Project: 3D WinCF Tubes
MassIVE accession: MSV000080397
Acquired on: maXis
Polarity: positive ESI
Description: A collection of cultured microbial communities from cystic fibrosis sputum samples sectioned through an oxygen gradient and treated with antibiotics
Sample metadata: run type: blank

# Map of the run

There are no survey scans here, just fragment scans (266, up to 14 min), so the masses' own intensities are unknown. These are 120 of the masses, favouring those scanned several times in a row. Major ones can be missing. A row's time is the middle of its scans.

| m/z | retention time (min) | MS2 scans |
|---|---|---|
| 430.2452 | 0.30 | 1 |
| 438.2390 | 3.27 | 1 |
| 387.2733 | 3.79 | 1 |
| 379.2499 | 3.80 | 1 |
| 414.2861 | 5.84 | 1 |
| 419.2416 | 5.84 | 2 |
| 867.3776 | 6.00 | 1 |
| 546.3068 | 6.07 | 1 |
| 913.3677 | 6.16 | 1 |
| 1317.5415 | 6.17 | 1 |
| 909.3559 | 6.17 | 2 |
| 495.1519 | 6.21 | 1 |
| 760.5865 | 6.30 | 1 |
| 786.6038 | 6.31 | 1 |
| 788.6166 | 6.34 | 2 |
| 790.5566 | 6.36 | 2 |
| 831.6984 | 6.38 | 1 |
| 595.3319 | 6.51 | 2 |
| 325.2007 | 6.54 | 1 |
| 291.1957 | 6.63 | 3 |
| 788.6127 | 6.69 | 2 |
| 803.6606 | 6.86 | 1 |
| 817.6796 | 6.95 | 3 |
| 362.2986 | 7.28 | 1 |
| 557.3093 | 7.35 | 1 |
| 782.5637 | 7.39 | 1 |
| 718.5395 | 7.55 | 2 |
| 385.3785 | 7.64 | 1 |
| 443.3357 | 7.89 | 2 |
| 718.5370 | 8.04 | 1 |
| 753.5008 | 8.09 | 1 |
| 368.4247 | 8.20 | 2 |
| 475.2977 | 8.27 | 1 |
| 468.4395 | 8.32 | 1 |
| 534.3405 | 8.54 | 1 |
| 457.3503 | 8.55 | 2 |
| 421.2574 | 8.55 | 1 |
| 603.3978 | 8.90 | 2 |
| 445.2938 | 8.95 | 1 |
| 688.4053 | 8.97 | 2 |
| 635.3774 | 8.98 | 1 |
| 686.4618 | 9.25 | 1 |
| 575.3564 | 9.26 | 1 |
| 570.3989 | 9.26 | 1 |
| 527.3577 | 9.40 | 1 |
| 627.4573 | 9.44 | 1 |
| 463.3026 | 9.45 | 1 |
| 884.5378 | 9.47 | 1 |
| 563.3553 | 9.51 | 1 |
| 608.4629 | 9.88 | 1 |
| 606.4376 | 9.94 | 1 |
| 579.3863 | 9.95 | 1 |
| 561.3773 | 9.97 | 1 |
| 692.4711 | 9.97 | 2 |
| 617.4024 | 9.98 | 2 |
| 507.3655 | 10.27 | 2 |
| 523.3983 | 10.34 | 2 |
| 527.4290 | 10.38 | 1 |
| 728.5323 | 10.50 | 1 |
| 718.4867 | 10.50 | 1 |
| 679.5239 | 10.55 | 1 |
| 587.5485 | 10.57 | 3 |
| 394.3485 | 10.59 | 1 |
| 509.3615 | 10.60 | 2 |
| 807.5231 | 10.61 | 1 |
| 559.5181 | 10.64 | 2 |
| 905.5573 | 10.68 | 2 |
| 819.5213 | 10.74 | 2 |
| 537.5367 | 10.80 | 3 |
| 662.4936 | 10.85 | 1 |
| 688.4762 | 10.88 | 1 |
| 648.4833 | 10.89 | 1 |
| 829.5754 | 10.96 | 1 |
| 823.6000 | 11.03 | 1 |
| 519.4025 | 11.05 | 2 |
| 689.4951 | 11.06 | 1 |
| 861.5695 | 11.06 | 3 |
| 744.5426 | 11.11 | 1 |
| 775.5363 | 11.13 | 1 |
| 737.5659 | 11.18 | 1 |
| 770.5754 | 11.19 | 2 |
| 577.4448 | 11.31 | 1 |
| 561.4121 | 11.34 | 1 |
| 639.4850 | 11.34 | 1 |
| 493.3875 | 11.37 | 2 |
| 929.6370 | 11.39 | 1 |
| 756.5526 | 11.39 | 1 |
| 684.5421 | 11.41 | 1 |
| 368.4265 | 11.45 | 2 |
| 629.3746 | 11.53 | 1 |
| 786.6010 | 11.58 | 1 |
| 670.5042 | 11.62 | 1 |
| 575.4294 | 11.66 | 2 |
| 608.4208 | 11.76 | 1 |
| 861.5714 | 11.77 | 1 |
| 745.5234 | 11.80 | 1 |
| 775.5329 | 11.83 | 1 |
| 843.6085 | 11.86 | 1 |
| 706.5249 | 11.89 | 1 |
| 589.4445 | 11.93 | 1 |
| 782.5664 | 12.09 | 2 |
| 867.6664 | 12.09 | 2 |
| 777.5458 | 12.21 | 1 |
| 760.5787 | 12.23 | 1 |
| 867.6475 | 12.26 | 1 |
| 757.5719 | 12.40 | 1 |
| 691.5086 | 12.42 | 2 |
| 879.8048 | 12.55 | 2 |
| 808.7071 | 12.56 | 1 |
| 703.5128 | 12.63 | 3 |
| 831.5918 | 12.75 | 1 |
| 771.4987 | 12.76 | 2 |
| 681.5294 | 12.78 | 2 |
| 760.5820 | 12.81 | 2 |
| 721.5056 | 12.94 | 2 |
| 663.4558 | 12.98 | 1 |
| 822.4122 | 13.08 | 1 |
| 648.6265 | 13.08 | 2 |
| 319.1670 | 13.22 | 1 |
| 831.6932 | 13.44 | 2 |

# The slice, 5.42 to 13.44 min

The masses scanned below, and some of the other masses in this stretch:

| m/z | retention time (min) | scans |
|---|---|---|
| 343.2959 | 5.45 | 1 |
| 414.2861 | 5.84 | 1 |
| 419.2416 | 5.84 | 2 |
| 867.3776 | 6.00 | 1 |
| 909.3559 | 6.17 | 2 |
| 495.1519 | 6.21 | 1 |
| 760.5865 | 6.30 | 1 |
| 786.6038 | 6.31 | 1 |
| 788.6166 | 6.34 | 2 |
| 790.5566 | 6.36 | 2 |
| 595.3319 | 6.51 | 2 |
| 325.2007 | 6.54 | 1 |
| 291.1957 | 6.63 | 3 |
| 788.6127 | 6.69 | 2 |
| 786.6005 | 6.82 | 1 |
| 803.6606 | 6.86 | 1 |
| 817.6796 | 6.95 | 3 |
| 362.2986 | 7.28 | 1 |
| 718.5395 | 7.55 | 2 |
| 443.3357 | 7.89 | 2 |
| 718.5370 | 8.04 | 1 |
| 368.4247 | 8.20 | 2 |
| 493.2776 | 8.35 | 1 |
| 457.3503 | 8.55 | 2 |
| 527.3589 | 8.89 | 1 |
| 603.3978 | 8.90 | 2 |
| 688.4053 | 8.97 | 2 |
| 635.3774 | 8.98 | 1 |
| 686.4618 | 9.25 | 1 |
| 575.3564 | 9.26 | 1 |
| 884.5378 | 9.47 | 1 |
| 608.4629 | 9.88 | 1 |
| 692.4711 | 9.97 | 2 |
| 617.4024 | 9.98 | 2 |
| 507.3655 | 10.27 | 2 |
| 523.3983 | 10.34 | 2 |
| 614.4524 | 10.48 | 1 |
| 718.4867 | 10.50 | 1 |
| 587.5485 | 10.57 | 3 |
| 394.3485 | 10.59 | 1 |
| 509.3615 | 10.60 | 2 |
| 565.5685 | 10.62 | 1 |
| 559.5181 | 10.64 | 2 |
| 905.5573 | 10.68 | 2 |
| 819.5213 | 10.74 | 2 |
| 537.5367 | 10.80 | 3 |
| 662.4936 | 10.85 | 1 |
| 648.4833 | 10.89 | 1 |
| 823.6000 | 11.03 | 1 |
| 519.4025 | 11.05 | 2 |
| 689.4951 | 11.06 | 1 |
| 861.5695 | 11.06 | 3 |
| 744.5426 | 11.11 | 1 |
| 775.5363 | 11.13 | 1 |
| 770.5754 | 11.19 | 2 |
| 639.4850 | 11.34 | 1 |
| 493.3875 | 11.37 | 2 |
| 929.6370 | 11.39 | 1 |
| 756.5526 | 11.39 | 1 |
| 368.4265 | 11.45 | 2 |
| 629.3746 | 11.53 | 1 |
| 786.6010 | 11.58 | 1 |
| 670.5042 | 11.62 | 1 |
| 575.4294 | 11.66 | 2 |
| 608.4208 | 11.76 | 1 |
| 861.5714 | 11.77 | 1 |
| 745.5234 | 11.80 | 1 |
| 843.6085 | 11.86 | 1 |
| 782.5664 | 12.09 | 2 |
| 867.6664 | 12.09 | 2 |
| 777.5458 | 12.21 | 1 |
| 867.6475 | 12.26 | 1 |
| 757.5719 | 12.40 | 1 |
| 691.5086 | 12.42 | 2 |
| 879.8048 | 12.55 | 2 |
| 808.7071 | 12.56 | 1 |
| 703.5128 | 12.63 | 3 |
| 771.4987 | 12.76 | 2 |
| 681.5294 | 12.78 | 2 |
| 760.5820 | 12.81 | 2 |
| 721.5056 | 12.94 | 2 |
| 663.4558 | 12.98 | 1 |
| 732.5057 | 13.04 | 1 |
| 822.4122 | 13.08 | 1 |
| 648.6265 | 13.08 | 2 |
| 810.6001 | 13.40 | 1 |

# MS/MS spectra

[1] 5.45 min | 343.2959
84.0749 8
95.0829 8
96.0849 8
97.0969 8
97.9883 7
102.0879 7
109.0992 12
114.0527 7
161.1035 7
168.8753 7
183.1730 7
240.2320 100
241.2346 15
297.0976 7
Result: Composition C19H39N2O3+; not identified further.
Peak formulas, by exact mass:
  183.1730 C12H23O+
  240.2320 C15H30NO+

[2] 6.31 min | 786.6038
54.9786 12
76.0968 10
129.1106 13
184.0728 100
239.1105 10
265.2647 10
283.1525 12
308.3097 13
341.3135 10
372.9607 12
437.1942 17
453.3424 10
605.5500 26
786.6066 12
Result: Level 3: PC 36:2 | C44H84NO8P | [M+H]+.
Peak formulas, by exact mass:
  184.0728 C5H15NO4P+
  283.1525 C15H23O5+
  605.5500 C39H73O4+
  786.6066 C44H85NO8P+ precursor

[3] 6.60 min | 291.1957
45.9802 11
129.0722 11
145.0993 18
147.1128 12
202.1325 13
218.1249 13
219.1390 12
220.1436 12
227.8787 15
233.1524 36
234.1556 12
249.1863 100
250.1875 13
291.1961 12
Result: Ion formula probably C18H27O3+.

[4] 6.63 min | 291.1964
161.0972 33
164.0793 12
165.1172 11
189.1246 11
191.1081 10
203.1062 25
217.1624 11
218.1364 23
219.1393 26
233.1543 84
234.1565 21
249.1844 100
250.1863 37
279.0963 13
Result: Ion formula probably C18H27O3+.

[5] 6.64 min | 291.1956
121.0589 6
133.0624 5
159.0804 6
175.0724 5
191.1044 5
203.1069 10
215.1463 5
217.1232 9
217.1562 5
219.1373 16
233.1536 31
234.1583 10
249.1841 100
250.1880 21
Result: Composition C18H27O3+; not identified further.
Peak formulas, by exact mass:
  159.0804 C11H11O+
  191.1044 C12H15O2+
  203.1069 C13H15O2+ (C5H12O lost)
  217.1232 C14H17O2+ (C4H10O lost)
  217.1562 C15H21O+ (C3H6O2 lost)
  219.1373 C14H19O2+ (C4H8O lost)
  233.1536 C15H21O2+ (C3H6O lost)
  249.1841 C16H25O2+ (C2H2O lost)
Structure candidates, most likely first:
  0.08 COC(=O)CC(O)c1cc(C(C)(C)C)c(O)c(C(C)(C)C)c1 as [M+H-H2O]+
  0.05 1-(3,5-ditert-butyl-4-hydroxyphenyl)butane-1,3-dione, CC(=O)CC(=O)c1cc(C(C)(C)C)c(O)c(C(C)(C)C)c1 as [M+H]+
  0.87 something else

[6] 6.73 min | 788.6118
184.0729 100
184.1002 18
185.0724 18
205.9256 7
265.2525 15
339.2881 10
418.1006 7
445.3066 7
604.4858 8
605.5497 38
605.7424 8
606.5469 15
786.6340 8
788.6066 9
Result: PC 36:1, C44H86NO8P, [M+H]+; phosphatidylcholine by its class-specific fragments.
Peak formulas, by exact mass:
  184.0729 C5H15NO4P+
  265.2525 C18H33O+
  339.2881 C21H39O3+
  445.3066 C24H46O5P+
  605.5497 C39H73O4+
  606.5469 C38H72NO4+
  788.6066 C44H87NO8P+ precursor

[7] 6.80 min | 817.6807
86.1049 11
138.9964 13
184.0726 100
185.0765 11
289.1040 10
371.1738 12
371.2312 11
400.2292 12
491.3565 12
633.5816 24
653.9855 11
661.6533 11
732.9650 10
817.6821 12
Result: Tentatively the lipid PC O-38:2 (C46H90NO7P, [M+NH4]+).
Peak formulas, by exact mass:
  184.0726 C5H15NO4P+
  491.3565 C25H52N2O5P+
  633.5816 C41H77O4+
  817.6821 C46H94N2O7P+ precursor

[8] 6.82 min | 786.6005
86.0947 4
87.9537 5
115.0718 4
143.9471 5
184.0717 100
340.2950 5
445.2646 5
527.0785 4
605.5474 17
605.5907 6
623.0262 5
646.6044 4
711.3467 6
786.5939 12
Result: Lipid: PC 36:2 (C44H84NO8P, [M+H]+).
Peak formulas, by exact mass:
  86.0947 C5H12N+
  184.0717 C5H15NO4P+
  605.5474 C39H73O4+
  786.5939 C44H85NO8P+ precursor

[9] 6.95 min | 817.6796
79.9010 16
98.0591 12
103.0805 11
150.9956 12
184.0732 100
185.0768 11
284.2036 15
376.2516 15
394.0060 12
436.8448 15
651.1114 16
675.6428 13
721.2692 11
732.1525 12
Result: Tentatively the lipid PC O-38:2 (C46H90NO7P, [M+NH4]+).

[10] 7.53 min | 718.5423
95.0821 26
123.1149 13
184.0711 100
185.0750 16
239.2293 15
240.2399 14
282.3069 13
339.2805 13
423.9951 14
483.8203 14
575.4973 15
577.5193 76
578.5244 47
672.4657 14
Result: Ion formula probably C39H77NO8P+. Class: Glycerophospholipids.
Peak formulas, by exact mass:
  184.0711 C5H15NO4P+
  577.5193 C37H69O4+
  578.5244 C33H73NO4P+

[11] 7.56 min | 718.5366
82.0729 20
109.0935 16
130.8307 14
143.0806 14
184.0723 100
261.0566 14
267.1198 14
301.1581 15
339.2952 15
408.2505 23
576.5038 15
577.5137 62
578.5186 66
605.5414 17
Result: Composition C39H77NO8P+; not identified further. Class: Glycerophospholipids.
Peak formulas, by exact mass:
  184.0723 C5H15NO4P+
  267.1198 C14H19O5+
  301.1581 C22H21O+
  408.2505 C19H39NO6P+
  577.5137 C37H69O4+

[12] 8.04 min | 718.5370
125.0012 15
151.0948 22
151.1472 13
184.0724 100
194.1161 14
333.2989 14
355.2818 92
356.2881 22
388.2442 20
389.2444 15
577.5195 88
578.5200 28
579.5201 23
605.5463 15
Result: Composition C39H77NO8P+; not identified further. Class: Glycerophospholipids.
Peak formulas, by exact mass:
  151.0948 C6H15O4+
  151.1472 C11H19+
  184.0724 C5H15NO4P+
  194.1161 C11H16NO2+
  333.2989 C19H41O4+
  355.2818 C21H39O4+
  577.5195 C37H69O4+

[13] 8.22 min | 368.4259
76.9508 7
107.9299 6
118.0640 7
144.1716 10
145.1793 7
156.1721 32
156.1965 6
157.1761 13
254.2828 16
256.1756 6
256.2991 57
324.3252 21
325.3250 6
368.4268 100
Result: C25H54N+; most likely C25H54N as [M]+. No structure assigned.

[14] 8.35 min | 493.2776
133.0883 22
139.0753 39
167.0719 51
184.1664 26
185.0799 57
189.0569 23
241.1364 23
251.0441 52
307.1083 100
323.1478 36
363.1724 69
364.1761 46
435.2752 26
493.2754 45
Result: No confident match or formula.

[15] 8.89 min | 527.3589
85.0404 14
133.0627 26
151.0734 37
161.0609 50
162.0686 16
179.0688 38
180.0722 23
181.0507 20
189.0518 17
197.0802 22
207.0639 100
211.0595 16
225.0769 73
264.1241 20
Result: Ion formula probably C29H51O8+. Another ion of the same compound would help confirm this.

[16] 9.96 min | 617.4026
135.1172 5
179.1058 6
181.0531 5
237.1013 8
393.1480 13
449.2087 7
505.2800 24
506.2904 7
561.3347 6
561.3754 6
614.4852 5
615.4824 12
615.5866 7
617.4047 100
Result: Losses from the precursor: C4H8 to 561.3347. By mass alone: 135.1172 C10H15+.

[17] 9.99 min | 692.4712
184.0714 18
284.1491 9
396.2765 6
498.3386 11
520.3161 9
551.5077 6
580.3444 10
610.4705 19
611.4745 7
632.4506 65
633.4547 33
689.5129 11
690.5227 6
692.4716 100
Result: Losses from the precursor: C2H4O2 to 632.4506. Candidate ion formulas, none certain: C39H66NO9+, score 0.28.

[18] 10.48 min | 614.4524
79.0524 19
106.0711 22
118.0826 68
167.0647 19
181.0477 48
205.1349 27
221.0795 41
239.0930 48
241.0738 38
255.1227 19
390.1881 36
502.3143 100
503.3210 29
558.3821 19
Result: No annotation.

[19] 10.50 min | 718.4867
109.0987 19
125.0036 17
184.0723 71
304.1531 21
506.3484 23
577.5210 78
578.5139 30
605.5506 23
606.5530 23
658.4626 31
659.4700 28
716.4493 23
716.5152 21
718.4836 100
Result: Losses from the precursor: C2H4O2 to 658.4626.

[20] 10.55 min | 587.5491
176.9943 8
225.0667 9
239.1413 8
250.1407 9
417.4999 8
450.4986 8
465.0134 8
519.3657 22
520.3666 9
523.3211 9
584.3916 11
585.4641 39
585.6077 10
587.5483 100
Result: Composition C36H72N2NaO2+; not identified further. Another ion of the same compound would help confirm this.

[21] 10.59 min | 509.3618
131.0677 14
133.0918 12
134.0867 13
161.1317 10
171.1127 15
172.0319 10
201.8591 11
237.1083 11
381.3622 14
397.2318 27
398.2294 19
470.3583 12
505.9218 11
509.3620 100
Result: By mass alone: 161.1317 C12H17+.

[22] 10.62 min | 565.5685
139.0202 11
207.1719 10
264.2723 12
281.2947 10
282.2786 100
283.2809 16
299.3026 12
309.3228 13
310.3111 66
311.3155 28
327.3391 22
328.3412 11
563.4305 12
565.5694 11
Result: [M+H]+ of C36H72N2O2; a weak lead is N-[2-(hexadecanoylamino)ethyl]octadecanamide, CCCCCCCCCCCCCCCCCC(=O)NCCNC(=O)CCCCCCCCCCCCCCC or something close to it. This scan alone may not settle the call.
Peak formulas, by exact mass:
  207.1719 C14H23O+
  281.2947 C18H37N2+
  282.2786 C18H36NO+
  299.3026 C18H39N2O+
  309.3228 C20H41N2+
  310.3111 C20H40NO+
  565.5694 C36H73N2O2+ precursor

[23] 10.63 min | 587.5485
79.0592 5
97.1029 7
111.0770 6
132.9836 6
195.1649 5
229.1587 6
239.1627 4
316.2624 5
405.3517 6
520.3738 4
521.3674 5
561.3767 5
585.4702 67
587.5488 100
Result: Comes out with scan 22, and together they fit one molecule, C36H72N2O2, as [M+H]+ there and [M+Na]+ here. The ion is then C36H72N2NaO2+.

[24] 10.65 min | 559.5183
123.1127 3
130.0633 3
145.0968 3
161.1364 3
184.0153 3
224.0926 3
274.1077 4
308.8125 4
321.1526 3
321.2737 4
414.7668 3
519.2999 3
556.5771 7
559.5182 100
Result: Ion formula probably C34H68N2NaO2+. Another ion of the same compound would help confirm this.

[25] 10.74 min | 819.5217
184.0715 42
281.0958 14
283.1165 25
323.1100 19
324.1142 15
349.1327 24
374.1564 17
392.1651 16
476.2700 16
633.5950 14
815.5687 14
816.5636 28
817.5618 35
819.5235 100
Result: Unassigned.

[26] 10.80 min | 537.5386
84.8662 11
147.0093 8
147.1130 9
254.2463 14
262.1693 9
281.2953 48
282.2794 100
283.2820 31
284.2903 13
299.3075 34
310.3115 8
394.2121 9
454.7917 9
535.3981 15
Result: Ion formula probably C34H69N2O2+. This scan alone may not settle the call.
Peak formulas, by exact mass:
  147.1130 C6H15N2O2+
  254.2463 C16H32NO+
  281.2953 C18H37N2+
  282.2794 C18H36NO+
  310.3115 C20H40NO+
Structure candidates for C34H68N2O2 [M+H]+, most likely first:
  0.16 N-[2-(hexadecanoylamino)ethyl]hexadecanamide, CCCCCCCCCCCCCCCC(=O)NCCNC(=O)CCCCCCCCCCCCCCC
  0.03 2-hexyl-N-[2-(2-hexyldecanoylamino)ethyl]decanamide, CCCCCCCCC(CCCCCC)C(=O)NCCNC(=O)C(CCCCCC)CCCCCCCC
  0.81 something else

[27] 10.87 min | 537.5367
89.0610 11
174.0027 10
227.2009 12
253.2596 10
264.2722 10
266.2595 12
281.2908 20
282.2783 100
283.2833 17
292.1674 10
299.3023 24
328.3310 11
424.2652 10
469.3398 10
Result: Ion formula probably C34H69N2O2+. This scan alone may not settle the call.
Peak formulas, by exact mass:
  227.2009 C14H27O2+
  282.2783 C18H36NO+
  299.3023 C18H39N2O+
Structure candidates for C34H68N2O2 [M+H]+, most likely first:
  0.16 N-[2-(hexadecanoylamino)ethyl]hexadecanamide, CCCCCCCCCCCCCCCC(=O)NCCNC(=O)CCCCCCCCCCCCCCC
  0.03 2-hexyl-N-[2-(2-hexyldecanoylamino)ethyl]decanamide, CCCCCCCCC(CCCCCC)C(=O)NCCNC(=O)C(CCCCCC)CCCCCCCC
  0.81 something else

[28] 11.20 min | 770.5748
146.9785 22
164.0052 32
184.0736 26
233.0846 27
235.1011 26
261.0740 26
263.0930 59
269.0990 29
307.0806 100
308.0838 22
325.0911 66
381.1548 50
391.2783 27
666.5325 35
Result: Not annotated.

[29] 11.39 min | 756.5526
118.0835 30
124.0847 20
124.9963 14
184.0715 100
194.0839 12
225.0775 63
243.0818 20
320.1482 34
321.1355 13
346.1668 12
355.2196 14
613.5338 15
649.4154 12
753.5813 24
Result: Fragments are those of a phosphatidylcholine. Mass fits PC 34:3, C42H78NO8P, as [M+H]+.
Peak formulas, by exact mass:
  184.0715 C5H15NO4P+
  243.0818 C18H11O+

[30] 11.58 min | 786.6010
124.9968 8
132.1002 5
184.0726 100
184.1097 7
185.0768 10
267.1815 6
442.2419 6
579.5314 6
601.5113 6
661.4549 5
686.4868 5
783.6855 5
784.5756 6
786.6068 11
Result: Composition C44H85NO8P+; not identified further. Class: Glycerophospholipids.
Peak formulas, by exact mass:
  132.1002 C6H14NO2+
  184.0726 C5H15NO4P+
  184.1097 C6H19NO3P+
  579.5314 C37H71O4+
  786.6068 C44H85NO8P+ precursor

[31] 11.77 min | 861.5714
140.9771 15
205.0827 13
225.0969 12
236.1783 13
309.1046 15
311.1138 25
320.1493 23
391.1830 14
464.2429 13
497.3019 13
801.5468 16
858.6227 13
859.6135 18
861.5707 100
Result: Tentatively the lipid PC 40:9;O (C48H78NO9P, [M+NH4]+).
Peak formulas, by exact mass:
  205.0827 C7H13N2O5+
  320.1493 C17H22NO5+
  801.5468 C46H78N2O7P+ (C2H4O2 lost)
  861.5707 C48H82N2O9P+ precursor

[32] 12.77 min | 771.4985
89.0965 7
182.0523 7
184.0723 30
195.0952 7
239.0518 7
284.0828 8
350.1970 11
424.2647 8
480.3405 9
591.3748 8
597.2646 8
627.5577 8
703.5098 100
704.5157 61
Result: By mass alone: 89.0965 C5H13O+.

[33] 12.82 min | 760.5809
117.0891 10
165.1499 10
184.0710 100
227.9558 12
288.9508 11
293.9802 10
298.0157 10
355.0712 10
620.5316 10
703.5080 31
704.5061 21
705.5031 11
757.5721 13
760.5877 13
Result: Level 3: PC 34:1 | C42H82NO8P | [M+H]+. Sum composition; the individual chains are not resolved.
Peak formulas, by exact mass:
  620.5316 C35H75NO5P+
  760.5877 C42H83NO8P+ precursor

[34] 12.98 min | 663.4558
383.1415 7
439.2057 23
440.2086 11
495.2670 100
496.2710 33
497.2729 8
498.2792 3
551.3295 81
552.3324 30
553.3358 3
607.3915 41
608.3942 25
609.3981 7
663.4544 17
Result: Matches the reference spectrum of Tris(2,4-di-tert-butylphenyl)phosphate. Formula C42H63O4P, ion [M+H]+, structure CC(C)(C)c1ccc(OP(=O)(Oc2ccc(C(C)(C)C)cc2C(C)(C)C)Oc2ccc(C(C)(C)C)cc2C(C)(C)C)c(C(C)(C)C)c1.
Peak formulas, by exact mass:
  383.1415 C22H24O4P+
  495.2670 C30H40O4P+
  551.3295 C34H48O4P+
  607.3915 C38H56O4P+ (C4H8 lost)
  663.4544 C42H64O4P+ precursor

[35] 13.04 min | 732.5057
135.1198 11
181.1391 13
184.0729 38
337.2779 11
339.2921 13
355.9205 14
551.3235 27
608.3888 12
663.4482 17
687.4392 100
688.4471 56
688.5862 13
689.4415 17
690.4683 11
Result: Candidate ion formulas, none certain: C42H70NO9+, score 0.20.

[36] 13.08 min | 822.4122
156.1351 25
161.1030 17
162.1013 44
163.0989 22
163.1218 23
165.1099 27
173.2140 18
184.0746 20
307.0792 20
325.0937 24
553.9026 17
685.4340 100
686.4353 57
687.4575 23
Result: Unknown.

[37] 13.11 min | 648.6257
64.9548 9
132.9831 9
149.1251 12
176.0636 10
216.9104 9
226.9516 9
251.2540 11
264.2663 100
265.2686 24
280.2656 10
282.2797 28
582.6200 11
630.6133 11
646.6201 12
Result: The fragments point to ceramide: Cer 18:1;O2/24:1, C42H81NO3, [M+H]+.
Peak formulas, by exact mass:
  264.2663 C18H34N+
  282.2797 C18H36NO+
  582.6200 C38H80NO2+ (C4H2O lost)
  630.6133 C42H80NO2+ (H2O lost)

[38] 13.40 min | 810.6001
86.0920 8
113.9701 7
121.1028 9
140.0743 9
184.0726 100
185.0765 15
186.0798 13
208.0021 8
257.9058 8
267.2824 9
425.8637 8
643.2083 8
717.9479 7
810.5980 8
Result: PC 38:4, C46H84NO8P, [M+H]+; phosphatidylcholine by its class-specific fragments.
Peak formulas, by exact mass:
  184.0726 C5H15NO4P+
  810.5980 C46H85NO8P+ precursor

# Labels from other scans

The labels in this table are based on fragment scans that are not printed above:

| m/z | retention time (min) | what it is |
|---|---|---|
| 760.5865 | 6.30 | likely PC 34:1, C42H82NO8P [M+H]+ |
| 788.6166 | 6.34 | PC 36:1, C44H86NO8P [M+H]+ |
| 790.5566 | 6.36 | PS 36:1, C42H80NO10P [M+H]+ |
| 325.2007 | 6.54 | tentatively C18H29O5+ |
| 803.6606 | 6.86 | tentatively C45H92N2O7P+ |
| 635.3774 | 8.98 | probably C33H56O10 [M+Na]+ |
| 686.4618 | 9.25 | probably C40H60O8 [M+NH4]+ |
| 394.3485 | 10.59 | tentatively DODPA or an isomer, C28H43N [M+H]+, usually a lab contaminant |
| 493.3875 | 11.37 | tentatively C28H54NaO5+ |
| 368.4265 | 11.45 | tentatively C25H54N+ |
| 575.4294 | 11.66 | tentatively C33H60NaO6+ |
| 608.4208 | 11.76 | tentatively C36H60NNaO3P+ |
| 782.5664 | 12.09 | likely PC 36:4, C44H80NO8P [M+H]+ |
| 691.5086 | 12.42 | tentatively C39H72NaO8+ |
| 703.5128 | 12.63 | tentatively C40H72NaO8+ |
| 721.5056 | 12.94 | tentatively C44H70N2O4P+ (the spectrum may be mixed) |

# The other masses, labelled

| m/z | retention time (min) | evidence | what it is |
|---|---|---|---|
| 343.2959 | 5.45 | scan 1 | C19H39N2O3+ |
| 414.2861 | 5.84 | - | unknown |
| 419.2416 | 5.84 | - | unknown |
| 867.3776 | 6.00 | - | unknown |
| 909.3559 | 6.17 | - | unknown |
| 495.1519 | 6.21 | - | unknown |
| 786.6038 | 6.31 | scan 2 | PC 36:2, C44H84NO8P [M+H]+ |
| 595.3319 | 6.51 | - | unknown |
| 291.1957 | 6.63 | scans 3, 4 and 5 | tentatively C18H27O3+ |
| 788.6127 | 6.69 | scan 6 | PC 36:1, C44H86NO8P [M+H]+ |
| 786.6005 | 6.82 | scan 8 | PC 36:2, C44H84NO8P [M+H]+ |
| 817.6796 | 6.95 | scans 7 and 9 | tentatively PC O-38:2, C46H90NO7P [M+NH4]+ |
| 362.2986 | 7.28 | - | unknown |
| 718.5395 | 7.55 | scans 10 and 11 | tentatively C39H77NO8P+ |
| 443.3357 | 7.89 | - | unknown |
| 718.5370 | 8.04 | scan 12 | C39H77NO8P+ |
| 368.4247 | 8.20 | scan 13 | probably C25H54N [M]+ |
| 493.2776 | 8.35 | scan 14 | unknown |
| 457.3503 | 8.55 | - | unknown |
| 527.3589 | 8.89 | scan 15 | tentatively C29H51O8+ |
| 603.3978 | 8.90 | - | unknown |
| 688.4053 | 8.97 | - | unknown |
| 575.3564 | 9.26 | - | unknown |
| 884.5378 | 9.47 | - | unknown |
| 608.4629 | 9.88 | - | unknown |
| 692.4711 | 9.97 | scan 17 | unknown |
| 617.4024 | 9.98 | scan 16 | unknown |
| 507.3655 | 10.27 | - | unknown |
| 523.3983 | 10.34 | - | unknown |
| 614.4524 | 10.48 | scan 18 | unknown |
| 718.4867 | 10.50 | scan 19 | unknown |
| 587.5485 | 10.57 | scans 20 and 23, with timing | probably [M+Na]+ of the molecule that gives 565.5685 (tentatively N-[2-(hexadecanoylamino)ethyl]octadecanamide or an isomer), usually a lab contaminant |
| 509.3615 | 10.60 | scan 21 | unknown |
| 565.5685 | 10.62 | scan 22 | tentatively N-[2-(hexadecanoylamino)ethyl]octadecanamide or an isomer, C36H72N2O2 [M+H]+, usually a lab contaminant |
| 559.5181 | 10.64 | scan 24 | tentatively C34H68N2NaO2+ |
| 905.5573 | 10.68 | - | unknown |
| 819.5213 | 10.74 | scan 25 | unknown |
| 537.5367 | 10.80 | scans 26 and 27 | tentatively C34H69N2O2+ |
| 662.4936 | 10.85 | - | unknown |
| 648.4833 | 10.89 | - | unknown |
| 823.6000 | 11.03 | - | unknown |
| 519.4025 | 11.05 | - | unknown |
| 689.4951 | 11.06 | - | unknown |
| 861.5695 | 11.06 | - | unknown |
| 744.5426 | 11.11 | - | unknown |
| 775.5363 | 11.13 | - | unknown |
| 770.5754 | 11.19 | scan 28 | unknown |
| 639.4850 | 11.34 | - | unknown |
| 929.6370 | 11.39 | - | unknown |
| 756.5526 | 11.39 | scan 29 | PC 34:3, C42H78NO8P [M+H]+ |
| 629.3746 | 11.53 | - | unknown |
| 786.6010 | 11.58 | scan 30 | C44H85NO8P+ |
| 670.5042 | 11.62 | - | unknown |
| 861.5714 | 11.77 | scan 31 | tentatively PC 40:9;O, C48H78NO9P [M+NH4]+ |
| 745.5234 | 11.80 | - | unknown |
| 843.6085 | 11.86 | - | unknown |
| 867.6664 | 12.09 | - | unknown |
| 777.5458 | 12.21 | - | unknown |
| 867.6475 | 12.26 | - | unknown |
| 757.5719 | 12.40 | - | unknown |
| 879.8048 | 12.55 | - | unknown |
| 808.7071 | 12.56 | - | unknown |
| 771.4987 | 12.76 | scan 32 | unknown |
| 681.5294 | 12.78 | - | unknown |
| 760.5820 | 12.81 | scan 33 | PC 34:1, C42H82NO8P [M+H]+ |
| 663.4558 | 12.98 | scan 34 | putatively Tris(2,4-di-tert-butylphenyl)phosphate, C42H63O4P [M+H]+, usually a lab contaminant |
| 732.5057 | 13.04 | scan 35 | unknown |
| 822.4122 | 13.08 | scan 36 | unknown |
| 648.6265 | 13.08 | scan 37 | Cer 18:1;O2/24:1, C42H81NO3 [M+H]+ |
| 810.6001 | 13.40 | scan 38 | PC 38:4, C46H84NO8P [M+H]+ |

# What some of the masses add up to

- At 10.62 min, 2 masses probably come from one molecule, tentatively N-[2-(hexadecanoylamino)ethyl]octadecanamide or an isomer (C36H72N2O2), usually a lab contaminant: 565.5685 [M+H]+ and 587.5485 [M+Na]+.